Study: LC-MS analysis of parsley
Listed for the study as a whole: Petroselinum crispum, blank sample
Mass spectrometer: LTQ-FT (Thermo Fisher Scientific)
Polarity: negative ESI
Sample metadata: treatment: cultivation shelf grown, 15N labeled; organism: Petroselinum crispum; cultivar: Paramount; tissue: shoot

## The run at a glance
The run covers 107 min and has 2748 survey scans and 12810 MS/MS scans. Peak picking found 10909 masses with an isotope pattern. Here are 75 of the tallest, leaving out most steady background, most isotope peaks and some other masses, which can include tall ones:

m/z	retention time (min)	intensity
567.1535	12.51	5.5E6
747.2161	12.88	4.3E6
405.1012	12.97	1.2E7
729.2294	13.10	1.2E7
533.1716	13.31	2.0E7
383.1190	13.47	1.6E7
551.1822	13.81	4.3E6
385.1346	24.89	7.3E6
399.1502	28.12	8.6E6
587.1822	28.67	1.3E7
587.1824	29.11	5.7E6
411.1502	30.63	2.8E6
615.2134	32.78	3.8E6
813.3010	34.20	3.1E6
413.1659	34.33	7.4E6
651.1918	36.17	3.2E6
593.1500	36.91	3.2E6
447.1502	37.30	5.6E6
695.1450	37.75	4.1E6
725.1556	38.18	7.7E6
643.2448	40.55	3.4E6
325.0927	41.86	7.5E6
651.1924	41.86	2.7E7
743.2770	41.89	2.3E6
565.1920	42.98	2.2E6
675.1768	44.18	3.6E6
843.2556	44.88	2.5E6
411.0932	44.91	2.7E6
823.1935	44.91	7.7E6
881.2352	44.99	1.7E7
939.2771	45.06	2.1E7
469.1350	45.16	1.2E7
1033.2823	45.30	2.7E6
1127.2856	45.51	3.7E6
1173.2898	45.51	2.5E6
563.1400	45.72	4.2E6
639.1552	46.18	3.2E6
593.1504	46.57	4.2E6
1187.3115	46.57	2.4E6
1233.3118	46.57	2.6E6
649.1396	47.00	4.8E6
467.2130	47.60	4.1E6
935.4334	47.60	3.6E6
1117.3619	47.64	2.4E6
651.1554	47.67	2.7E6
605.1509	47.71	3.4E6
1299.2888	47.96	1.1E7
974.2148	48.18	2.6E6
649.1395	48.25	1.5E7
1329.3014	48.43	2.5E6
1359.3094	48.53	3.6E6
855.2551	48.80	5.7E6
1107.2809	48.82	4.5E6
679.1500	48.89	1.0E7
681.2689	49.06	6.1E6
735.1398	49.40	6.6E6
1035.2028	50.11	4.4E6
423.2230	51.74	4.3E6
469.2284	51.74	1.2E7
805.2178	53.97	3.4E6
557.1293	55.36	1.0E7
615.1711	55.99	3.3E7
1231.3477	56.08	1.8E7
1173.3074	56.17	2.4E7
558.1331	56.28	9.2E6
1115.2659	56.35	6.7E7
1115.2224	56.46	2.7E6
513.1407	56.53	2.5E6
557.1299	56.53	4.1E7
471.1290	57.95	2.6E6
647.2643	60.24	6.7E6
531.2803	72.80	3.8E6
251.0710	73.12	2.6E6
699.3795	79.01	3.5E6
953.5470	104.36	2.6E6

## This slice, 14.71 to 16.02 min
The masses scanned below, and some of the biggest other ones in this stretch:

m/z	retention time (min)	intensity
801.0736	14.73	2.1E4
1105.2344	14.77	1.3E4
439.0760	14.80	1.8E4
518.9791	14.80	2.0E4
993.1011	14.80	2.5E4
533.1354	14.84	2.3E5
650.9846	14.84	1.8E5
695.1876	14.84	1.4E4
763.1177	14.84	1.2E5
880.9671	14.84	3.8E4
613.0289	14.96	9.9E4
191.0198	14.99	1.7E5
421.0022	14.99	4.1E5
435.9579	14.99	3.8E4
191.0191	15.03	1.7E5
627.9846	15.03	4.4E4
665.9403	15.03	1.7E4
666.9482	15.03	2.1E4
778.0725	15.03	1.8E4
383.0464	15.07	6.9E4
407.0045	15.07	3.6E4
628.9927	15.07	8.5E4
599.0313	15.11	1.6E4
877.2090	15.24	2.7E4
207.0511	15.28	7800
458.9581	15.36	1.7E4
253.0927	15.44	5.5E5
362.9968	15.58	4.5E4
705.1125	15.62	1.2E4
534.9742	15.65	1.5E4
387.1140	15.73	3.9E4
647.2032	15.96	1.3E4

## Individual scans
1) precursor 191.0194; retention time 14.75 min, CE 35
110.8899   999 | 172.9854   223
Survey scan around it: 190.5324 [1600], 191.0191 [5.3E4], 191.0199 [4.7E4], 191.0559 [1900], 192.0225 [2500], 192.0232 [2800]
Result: Tentative composition C6H7O7-. Some main peaks are unassigned, so the spectrum may be mixed. The spectrum may be mixed.

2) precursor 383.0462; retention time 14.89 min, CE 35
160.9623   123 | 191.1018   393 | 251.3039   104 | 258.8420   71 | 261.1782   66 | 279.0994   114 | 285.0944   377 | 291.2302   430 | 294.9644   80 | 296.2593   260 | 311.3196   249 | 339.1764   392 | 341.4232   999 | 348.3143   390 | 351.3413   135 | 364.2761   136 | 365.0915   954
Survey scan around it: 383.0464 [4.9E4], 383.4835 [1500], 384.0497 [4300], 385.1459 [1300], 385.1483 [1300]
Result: Tentative composition C12H15O14-. Another ion of the same compound would help confirm this. Some main peaks are unassigned, so the spectrum may be mixed.

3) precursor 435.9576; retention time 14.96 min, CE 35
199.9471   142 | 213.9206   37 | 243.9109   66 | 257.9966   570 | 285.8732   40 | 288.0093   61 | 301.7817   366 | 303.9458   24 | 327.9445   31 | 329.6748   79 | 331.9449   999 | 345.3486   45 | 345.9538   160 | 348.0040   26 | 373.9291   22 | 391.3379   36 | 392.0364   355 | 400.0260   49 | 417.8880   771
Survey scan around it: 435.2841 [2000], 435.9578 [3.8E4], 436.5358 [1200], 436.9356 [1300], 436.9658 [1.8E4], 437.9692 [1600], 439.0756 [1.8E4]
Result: Likely inorganic or metal-containing ion.

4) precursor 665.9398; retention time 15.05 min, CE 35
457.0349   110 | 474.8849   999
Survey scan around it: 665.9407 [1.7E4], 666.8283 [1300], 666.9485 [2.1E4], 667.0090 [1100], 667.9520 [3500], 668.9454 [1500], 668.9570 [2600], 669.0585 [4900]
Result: Likely inorganic or metal-containing ion.

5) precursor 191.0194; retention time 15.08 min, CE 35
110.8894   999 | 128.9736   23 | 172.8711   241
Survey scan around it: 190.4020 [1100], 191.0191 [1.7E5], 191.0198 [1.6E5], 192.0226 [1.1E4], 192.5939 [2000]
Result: Likely inorganic or metal-containing ion. This scan alone may not settle the call. The spectrum may be mixed.

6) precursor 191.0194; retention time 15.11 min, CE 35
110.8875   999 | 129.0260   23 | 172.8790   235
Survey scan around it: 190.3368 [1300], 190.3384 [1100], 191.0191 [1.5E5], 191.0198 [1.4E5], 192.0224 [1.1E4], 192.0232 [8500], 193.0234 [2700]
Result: Tentative composition C6H7O7-. This scan alone may not settle the call. Some main peaks are unassigned, so the spectrum may be mixed. The spectrum may be mixed.

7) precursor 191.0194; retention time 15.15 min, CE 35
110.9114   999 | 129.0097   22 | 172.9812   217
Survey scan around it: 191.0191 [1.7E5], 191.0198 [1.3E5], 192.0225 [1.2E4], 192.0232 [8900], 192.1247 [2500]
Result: Tentative composition C6H7O7-. This scan alone may not settle the call. Some main peaks are unassigned, so the spectrum may be mixed.

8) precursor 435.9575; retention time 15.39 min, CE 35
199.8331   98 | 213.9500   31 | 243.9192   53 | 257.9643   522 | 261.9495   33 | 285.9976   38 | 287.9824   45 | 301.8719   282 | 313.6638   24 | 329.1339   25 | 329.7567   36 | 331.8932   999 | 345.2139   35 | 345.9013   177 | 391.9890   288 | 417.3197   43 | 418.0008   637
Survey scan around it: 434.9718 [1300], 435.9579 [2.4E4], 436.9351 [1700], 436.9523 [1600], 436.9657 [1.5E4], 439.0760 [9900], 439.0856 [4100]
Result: Likely inorganic or metal-containing ion.

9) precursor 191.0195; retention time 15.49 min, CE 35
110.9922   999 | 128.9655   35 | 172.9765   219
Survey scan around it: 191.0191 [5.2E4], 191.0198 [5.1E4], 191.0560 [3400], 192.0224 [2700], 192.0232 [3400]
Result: Tentative composition C6H7O7-. This scan alone may not settle the call. The spectrum may be mixed.

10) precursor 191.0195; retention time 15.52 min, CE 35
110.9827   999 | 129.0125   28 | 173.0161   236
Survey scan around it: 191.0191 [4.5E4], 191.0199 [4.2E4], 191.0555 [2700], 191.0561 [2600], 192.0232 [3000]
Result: Tentative composition C6H7O7-. This scan alone may not settle the call. Some main peaks are unassigned, so the spectrum may be mixed. The spectrum may be mixed.

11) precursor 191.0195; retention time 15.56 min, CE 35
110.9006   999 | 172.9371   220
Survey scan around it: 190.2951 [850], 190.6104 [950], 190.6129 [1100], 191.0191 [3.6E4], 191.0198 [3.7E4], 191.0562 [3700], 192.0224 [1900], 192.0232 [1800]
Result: Tentative composition C6H7O7-. This scan alone may not settle the call. Some main peaks are unassigned, so the spectrum may be mixed. The spectrum may be mixed.

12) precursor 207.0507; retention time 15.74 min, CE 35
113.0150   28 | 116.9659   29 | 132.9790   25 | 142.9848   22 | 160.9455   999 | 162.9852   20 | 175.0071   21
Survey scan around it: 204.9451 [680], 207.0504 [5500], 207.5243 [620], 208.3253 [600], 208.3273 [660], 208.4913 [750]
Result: Tentative composition C7H11O7-. This scan alone may not settle the call. Some main peaks are unassigned, so the spectrum may be mixed.

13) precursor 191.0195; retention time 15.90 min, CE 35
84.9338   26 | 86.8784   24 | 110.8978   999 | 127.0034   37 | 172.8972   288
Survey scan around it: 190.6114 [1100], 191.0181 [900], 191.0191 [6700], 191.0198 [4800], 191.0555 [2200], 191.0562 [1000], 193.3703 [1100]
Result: Tentative composition C6H7O7-. Some main peaks are unassigned, so the spectrum may be mixed. The spectrum may be mixed.

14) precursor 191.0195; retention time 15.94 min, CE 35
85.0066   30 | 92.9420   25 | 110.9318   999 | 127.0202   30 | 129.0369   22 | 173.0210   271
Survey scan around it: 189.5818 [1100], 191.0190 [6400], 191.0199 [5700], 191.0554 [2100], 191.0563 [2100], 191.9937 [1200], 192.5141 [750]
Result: Likely inorganic or metal-containing ion. The spectrum may be mixed.

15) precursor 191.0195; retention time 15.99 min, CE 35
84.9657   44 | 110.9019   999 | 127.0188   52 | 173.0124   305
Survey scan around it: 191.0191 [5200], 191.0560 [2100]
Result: Tentative composition C6H7O7-. Some main peaks are unassigned, so the spectrum may be mixed.

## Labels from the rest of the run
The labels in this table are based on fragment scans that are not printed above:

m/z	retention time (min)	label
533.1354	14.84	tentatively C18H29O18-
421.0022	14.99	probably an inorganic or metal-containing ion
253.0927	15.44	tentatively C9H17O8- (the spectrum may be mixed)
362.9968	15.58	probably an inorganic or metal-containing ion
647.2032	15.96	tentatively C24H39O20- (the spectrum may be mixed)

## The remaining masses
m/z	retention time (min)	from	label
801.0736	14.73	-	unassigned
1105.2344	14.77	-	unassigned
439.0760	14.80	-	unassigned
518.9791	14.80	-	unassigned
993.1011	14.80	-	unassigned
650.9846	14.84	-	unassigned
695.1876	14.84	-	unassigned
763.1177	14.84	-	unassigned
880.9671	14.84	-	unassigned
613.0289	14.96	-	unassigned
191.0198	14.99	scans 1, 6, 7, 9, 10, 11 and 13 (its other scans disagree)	tentatively C6H7O7- (the spectrum may be mixed)
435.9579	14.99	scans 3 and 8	probably an inorganic or metal-containing ion
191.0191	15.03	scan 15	tentatively C6H7O7- (the spectrum may be mixed)
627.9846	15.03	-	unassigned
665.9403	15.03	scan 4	probably an inorganic or metal-containing ion
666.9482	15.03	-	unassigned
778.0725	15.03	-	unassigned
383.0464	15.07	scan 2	tentatively C12H15O14- (the spectrum may be mixed)
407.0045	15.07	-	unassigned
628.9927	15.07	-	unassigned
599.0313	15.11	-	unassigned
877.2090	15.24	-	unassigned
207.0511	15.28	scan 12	tentatively C7H11O7- (the spectrum may be mixed)
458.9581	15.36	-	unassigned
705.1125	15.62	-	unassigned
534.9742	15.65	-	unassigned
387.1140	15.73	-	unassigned